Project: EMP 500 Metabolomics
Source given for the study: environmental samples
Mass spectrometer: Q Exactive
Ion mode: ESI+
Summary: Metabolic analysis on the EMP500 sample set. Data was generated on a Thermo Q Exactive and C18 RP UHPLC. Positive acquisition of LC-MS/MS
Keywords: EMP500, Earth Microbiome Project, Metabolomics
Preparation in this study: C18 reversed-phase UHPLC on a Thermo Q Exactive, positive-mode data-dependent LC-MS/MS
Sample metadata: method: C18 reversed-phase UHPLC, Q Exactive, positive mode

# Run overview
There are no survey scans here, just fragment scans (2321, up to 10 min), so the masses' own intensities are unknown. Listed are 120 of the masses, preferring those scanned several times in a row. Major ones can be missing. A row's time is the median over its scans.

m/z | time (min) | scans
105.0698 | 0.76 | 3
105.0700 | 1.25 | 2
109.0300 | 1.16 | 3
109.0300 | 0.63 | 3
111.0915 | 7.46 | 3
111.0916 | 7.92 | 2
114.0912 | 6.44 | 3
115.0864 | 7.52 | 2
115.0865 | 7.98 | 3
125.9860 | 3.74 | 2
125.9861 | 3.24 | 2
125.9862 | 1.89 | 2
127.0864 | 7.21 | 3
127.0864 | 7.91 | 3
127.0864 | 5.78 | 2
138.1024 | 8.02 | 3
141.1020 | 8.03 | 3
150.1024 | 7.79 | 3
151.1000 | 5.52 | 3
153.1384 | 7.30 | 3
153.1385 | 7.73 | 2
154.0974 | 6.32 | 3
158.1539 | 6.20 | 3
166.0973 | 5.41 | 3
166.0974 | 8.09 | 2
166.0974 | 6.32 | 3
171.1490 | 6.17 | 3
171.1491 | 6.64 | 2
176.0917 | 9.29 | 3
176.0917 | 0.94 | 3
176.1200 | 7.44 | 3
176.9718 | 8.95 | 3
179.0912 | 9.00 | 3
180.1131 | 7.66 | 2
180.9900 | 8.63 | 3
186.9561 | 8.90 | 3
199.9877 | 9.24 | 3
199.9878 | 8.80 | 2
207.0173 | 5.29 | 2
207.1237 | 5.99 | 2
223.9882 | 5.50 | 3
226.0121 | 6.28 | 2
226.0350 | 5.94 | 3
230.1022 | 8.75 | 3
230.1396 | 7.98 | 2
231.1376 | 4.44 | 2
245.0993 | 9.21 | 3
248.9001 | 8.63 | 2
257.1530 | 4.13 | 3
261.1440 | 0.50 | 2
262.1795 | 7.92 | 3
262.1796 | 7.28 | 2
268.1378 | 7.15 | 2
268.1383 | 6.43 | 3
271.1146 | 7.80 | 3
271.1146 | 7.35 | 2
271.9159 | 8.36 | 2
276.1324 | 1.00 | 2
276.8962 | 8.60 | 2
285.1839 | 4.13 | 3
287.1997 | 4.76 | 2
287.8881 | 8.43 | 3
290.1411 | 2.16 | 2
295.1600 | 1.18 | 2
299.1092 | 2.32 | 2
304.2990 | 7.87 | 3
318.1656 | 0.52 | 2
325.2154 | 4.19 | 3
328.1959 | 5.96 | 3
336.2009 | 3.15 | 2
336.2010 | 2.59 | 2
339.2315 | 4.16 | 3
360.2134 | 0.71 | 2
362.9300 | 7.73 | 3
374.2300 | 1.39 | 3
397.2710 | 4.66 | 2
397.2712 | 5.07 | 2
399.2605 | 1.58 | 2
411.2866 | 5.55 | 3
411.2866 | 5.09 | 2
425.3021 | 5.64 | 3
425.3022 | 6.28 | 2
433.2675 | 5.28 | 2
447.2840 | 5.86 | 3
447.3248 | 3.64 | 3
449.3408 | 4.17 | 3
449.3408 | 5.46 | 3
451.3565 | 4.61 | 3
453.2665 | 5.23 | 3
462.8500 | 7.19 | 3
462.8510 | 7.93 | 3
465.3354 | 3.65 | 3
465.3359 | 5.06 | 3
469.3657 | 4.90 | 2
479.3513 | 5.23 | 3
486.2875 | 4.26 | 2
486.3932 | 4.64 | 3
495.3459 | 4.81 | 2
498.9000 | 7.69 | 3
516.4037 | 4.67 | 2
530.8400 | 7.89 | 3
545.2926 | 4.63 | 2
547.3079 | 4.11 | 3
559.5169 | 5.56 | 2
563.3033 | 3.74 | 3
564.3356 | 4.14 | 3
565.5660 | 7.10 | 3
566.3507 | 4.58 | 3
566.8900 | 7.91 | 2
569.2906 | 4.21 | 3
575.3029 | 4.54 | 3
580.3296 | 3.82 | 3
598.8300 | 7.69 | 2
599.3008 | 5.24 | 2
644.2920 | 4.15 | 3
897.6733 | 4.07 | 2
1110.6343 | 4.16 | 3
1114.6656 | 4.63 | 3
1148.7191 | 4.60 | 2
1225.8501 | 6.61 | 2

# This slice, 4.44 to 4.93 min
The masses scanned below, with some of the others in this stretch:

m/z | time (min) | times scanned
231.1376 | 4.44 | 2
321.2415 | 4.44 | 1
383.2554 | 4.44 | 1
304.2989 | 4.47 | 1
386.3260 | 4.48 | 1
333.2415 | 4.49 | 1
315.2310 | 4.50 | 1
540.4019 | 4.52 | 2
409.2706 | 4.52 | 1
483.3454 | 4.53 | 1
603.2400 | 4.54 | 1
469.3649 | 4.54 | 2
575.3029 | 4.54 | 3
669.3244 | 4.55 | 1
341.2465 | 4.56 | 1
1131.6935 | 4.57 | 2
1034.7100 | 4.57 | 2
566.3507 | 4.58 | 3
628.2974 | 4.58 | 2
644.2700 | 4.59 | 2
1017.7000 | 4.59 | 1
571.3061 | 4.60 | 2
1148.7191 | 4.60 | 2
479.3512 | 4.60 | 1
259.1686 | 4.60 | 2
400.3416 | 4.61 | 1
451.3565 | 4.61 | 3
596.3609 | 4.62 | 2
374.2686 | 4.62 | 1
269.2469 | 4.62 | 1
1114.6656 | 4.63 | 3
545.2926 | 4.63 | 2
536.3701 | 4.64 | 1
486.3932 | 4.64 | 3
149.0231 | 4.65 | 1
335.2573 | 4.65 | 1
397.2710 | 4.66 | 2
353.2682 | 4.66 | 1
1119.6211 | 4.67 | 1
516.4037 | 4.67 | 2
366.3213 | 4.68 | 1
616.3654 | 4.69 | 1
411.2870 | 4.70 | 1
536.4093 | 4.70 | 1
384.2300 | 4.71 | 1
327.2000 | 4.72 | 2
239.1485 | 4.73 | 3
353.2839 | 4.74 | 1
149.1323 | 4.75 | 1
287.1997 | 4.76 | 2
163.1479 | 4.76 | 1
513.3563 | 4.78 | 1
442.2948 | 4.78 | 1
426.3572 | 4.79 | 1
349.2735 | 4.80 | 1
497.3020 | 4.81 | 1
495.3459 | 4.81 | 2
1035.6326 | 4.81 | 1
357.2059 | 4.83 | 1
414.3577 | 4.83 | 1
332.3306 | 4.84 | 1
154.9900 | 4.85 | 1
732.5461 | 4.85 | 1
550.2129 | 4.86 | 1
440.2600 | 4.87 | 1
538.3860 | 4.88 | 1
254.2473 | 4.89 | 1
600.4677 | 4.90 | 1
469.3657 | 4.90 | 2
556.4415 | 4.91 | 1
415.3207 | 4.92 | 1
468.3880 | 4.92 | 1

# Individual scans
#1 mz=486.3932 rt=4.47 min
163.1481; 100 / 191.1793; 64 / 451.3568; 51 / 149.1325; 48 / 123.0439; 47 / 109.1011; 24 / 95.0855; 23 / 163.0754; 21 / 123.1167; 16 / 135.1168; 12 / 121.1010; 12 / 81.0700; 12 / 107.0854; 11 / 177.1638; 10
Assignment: Ion formula C31H52NO3+; adduct and structure open. Estimated probability 0.99.

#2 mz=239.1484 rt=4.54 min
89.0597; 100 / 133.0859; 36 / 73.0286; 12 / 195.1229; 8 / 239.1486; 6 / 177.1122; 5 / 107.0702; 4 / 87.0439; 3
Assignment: [M+H]+ of C10H22O6; probably pentaethylene glycol, OCCOCCOCCOCCOCCO or a near isomer. Estimated probability 0.82.
Structure candidates for C10H22O6 [M+H]+, most likely first:
- pentaethylene glycol, OCCOCCOCCOCCOCCO, p=0.44
- not listed, p=0.56

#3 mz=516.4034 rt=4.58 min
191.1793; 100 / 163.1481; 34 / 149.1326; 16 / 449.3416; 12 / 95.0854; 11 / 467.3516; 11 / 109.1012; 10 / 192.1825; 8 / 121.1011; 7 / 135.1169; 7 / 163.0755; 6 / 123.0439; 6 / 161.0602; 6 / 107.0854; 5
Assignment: C32H54NO4+; most likely C32H50O4 as [M+NH4]+. No structure assigned. Estimated probability 0.97.

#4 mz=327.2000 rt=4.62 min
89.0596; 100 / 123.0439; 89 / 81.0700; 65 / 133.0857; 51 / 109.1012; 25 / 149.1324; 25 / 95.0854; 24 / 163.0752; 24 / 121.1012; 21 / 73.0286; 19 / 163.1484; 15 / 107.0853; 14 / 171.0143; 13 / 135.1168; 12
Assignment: [M+H]+ of C14H30O8; best candidate, uncertain: heptaethylene glycol, OCCOCCOCCOCCOCCOCCOCCO. Estimated probability 0.58.
Structure candidates for C14H30O8 [M+H]+, most likely first:
- heptaethylene glycol, OCCOCCOCCOCCOCCOCCOCCO, p=0.58
- not listed, p=0.42

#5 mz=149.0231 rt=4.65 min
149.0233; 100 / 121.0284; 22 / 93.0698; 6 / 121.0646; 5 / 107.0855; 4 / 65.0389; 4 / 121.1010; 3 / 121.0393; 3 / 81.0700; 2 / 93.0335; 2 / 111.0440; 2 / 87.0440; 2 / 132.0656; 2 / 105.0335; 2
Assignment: Ion formula C8H5O3+; adduct and structure open. Estimated probability 1.00.

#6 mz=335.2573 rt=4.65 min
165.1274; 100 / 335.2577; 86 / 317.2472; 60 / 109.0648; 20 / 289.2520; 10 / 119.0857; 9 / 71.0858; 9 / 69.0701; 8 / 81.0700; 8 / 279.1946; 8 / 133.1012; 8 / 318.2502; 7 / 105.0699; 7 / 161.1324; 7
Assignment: Ion formula C21H35O3+; adduct and structure open. Estimated probability 0.99.

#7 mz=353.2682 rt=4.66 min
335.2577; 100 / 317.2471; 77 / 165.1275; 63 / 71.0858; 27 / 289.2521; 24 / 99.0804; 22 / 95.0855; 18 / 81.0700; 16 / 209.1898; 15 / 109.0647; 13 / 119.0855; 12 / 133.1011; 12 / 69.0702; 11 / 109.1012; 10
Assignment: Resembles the [M+H]+ spectrum of FA 18:2;O (m/z 297.2424); the precursor differs by +C3H4O. Formula C21H36O4, [M+H]+. The link is tentative.

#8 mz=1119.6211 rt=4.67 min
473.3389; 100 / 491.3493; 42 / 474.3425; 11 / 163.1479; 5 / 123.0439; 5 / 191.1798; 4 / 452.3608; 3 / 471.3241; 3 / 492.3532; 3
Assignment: C62H96NaO12S2+; most likely C31H48O6S as [2M+Na]+. No structure assigned. Another ion of the same compound would help confirm this. Estimated probability 0.89.

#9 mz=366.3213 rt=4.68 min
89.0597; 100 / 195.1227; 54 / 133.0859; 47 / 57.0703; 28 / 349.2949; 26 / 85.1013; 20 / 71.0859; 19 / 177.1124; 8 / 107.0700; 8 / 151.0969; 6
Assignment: C19H44NO5+; most likely C19H40O5 as [M+NH4]+. No structure assigned. Estimated probability 1.00.
Structure candidates for C19H40O5 [M+NH4]+, most likely first:
- 2-[2-[2-(2-undecoxyethoxy)ethoxy]ethoxy]ethanol, CCCCCCCCCCCOCCOCCOCCOCCO, p=0.50
- 2-[2-[2-[2-(9-methyldecoxy)ethoxy]ethoxy]ethoxy]ethanol, CC(C)CCCCCCCCOCCOCCOCCOCCO, p=0.04
- not listed, p=0.46

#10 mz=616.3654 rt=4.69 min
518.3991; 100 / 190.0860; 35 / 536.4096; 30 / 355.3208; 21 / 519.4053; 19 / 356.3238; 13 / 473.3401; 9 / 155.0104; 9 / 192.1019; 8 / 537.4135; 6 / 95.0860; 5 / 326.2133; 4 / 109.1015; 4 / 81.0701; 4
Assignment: Precursor loses SO3 to 536.4096. Fragments with one fitting formula: 95.0860 C7H11+.

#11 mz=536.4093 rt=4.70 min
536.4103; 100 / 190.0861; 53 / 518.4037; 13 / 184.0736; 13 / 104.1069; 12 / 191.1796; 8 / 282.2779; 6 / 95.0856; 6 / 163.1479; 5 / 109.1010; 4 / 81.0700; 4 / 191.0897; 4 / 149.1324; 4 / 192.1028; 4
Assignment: Ion formula C35H54NO3+; adduct and structure open. Estimated probability 0.98.

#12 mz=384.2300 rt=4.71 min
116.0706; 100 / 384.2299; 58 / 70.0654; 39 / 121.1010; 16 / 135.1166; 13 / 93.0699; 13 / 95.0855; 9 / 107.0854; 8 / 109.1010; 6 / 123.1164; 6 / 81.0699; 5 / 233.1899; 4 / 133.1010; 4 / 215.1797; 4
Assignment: Formula candidates: C20H35NO4P+, score 0.09. Fragments with one fitting formula: 135.1166 C10H15+, 121.1010 C9H13+, 116.0706 C5H10NO2+, 93.0699 C7H9+, 70.0654 C4H8N+.

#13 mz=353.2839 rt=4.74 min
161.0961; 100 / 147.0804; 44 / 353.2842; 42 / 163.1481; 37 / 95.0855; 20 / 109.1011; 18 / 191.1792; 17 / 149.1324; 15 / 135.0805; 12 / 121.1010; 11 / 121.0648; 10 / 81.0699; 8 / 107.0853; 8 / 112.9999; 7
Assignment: Ion formula C25H37O+; adduct and structure open. Estimated probability 0.92.

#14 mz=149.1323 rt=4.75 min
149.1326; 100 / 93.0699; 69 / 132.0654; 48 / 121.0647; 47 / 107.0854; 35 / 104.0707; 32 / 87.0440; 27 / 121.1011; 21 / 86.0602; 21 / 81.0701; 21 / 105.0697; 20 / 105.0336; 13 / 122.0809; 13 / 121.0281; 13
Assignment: Ion formula C11H17+; adduct and structure open.

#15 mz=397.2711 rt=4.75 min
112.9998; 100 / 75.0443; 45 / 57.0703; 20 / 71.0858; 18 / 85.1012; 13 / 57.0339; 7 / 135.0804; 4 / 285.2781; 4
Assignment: C19H42O6P+; most likely C19H41O6P as [M+H]+. No structure assigned. Estimated probability 0.94.
Structure candidates for C19H41O6P [M+H]+, most likely first:
- CCCCCCCCCCCCCCCOCC(O)COP(=O)(O)OC (in silico), p=0.13
- not listed, p=0.87

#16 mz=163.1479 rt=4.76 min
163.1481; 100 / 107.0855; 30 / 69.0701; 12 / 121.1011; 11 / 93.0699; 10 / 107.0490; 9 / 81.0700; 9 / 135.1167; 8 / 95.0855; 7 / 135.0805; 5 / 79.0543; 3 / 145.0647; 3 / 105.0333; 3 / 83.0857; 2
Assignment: Ion formula C12H19+; adduct and structure open. Estimated probability 1.00.

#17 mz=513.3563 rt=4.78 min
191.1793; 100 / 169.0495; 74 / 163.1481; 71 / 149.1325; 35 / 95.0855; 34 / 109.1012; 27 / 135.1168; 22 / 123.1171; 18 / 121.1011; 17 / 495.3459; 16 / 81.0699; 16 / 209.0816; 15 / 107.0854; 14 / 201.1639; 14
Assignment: Ion formula C32H49O5+; adduct and structure open. Estimated probability 0.97.

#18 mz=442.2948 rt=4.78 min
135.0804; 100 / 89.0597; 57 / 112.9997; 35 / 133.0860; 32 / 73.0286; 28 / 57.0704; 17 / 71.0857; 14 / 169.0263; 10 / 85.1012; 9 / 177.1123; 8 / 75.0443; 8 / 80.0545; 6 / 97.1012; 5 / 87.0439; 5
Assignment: Best ion formula, uncertain: C27H40NO4+. Estimated probability 0.59.

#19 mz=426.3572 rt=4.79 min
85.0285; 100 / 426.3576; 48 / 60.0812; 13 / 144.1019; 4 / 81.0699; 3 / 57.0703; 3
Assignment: Ion formula C25H48NO4+; adduct and structure open. Estimated probability 1.00.

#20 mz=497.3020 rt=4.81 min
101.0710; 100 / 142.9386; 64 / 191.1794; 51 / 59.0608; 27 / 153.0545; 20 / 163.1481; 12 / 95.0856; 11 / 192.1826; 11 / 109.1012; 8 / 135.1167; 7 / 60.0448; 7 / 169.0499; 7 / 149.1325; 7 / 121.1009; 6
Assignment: Fragments with one fitting formula: 163.1481 C12H19+, 153.0545 C8H9O3+, 101.0710 C4H9N2O+, 95.0856 C7H11+, 59.0608 C2H7N2+.

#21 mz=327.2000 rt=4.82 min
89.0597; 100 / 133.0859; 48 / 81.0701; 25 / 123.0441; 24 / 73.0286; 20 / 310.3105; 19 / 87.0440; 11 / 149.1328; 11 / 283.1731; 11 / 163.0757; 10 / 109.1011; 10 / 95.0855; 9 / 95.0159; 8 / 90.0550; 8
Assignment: Likely heptaethylene glycol, OCCOCCOCCOCCOCCOCCOCCO (C14H30O8, [M+H]+). Estimated probability 0.81.
Structure candidates for C14H30O8 [M+H]+, most likely first:
- heptaethylene glycol, OCCOCCOCCOCCOCCOCCOCCO, p=0.81
- not listed, p=0.19

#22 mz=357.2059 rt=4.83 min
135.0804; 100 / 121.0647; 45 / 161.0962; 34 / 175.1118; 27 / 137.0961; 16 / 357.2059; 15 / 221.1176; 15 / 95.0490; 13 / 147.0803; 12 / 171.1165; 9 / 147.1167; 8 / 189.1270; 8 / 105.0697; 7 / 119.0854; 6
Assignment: Ion formula C22H29O4+; adduct and structure open. Estimated probability 1.00.

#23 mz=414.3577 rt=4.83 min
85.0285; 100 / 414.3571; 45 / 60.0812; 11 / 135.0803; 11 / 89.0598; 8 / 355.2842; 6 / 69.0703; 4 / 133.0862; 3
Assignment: Level 3: CAR 17:0 | C24H47NO4 | [M+H]+. Branching and the place of the chain on the backbone are not determined.

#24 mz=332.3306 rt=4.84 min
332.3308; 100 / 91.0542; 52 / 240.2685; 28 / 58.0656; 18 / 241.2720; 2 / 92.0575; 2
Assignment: Ion formula C23H42N+; adduct and structure open. Estimated probability 1.00. Likely class: Benzene and substituted derivatives.

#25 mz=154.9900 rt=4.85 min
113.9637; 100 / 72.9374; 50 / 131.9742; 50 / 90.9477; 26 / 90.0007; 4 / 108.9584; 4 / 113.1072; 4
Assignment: Likely inorganic or metal-containing ion. Estimated probability 0.80.

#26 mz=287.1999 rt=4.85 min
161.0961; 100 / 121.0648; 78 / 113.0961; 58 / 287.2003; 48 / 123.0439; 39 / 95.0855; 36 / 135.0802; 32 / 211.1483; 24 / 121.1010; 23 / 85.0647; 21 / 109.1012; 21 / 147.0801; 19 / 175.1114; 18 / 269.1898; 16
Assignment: Ion formula C19H27O2+; adduct and structure open. May be an in-source fragment. Estimated probability 1.00.

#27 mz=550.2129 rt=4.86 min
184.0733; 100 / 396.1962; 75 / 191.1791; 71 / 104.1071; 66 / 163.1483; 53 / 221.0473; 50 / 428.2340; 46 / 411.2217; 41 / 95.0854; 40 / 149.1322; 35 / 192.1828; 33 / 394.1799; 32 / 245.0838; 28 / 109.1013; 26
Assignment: Fragments with one fitting formula: 163.1483 C12H19+, 149.1322 C11H17+, 109.1013 C8H13+, 104.1071 C5H14NO+, 95.0854 C7H11+.

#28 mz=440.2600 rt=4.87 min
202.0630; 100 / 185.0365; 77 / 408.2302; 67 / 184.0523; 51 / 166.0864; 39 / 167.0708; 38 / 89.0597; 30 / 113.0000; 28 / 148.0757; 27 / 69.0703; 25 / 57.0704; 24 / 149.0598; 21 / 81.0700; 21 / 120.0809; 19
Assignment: Fragments with one fitting formula: 167.0708 C9H11O3+, 89.0597 C4H9O2+, 81.0700 C6H9+, 69.0703 C5H9+, 57.0704 C4H9+.

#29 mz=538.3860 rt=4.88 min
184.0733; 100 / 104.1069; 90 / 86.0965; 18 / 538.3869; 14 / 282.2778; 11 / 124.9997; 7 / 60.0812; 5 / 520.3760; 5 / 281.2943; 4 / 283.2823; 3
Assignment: Fragments are those of a lysophosphatidylcholine. Mass fits LPC 19:0, C27H56NO7P, as [M+H]+.

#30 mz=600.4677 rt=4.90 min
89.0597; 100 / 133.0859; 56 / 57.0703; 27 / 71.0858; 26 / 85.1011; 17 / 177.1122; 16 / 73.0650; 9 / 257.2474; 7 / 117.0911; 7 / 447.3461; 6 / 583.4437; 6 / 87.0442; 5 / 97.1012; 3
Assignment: [M+NH4]+ of Polidocanol (C30H62O10); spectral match. CCCCCCCCCCCCOCCOCCOCCOCCOCCOCCOCCOCCOCCO Branching and double-bond position are not determined by this spectrum.

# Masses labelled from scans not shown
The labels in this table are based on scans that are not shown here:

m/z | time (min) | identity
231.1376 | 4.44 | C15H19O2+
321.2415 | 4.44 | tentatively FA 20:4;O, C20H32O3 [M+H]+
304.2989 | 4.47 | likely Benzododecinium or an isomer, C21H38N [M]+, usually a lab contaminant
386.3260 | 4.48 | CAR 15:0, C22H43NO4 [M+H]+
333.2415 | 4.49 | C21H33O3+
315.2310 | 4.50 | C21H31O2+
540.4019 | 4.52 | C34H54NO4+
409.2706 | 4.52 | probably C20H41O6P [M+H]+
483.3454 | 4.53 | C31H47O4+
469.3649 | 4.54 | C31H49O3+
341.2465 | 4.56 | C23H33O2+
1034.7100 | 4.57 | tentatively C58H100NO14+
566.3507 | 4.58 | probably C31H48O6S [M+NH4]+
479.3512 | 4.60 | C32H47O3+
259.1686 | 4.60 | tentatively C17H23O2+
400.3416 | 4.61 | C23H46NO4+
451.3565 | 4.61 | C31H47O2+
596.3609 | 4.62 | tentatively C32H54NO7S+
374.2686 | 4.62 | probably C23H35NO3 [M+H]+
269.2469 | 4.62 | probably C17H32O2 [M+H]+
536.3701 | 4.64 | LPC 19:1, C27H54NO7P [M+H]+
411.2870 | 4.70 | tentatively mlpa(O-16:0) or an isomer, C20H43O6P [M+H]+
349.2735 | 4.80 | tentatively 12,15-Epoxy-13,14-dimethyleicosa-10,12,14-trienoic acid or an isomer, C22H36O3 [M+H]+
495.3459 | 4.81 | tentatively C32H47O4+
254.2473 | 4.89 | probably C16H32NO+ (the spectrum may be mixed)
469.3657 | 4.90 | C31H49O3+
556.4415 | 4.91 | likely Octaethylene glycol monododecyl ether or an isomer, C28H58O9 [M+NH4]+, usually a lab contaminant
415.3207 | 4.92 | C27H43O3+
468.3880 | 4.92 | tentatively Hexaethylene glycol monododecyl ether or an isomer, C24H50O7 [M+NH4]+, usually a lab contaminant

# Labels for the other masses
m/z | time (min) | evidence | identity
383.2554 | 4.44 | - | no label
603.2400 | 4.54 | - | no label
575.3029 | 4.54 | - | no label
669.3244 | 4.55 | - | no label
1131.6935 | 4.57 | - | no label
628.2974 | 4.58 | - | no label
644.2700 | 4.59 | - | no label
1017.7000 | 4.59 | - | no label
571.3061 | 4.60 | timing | probably [M+Na]+ of the molecule that gives 566.3507 (C31H48O6S)
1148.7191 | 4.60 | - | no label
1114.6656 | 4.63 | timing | probably [2M+NH4]+ of the molecule that gives 566.3507 (C31H48O6S)
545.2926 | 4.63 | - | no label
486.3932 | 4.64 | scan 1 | C31H52NO3+
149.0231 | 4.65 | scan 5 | C8H5O3+
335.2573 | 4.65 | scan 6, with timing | probably [M+H-H2O]+ of the molecule that gives 353.2682 (C21H36O4)
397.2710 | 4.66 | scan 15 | probably C19H41O6P [M+H]+
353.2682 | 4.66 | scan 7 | probably C21H36O4 [M+H]+
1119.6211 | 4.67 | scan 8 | probably C31H48O6S [2M+Na]+
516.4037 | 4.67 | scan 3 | probably C32H50O4 [M+NH4]+
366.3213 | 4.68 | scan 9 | probably C19H40O5 [M+NH4]+
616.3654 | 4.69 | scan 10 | no label
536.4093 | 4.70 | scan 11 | C35H54NO3+
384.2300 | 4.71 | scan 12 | no label
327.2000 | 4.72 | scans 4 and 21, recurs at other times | likely heptaethylene glycol, C14H30O8 [M+H]+, usually a lab contaminant (perhaps background, or a peak's tail)
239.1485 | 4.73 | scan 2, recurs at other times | likely pentaethylene glycol or an isomer, C10H22O6 [M+H]+, usually a lab contaminant (perhaps background, or a peak's tail)
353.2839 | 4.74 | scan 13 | C25H37O+
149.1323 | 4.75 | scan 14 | probably C11H17+
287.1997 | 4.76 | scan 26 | C19H27O2+
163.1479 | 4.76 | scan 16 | C12H19+
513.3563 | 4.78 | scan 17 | C32H49O5+
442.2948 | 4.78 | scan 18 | tentatively C27H40NO4+
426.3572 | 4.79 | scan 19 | C25H48NO4+
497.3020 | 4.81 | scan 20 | no label
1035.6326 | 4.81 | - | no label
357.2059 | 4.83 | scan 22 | C22H29O4+
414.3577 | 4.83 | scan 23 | CAR 17:0, C24H47NO4 [M+H]+
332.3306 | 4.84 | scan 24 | C23H42N+
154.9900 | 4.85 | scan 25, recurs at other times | probably an inorganic or metal-containing ion (perhaps background, or a peak's tail)
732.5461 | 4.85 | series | probably a PEG-type polymer or detergent, in a series 44.026 Da apart in neutral mass
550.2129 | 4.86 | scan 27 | no label
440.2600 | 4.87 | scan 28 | no label
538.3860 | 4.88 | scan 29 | LPC 19:0, C27H56NO7P [M+H]+
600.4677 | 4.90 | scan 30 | putatively Polidocanol or an isomer, C30H62O10 [M+NH4]+, usually a lab contaminant

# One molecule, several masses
- At 4.58 min, 3 masses probably come from one molecule, C31H48O6S: 566.3507 [M+NH4]+, 571.3061 [M+Na]+ and 1114.6656 [2M+NH4]+.
- At 4.66 min, 2 masses probably come from one molecule, C21H36O4: 353.2682 [M+H]+ and 335.2573 [M+H-H2O]+.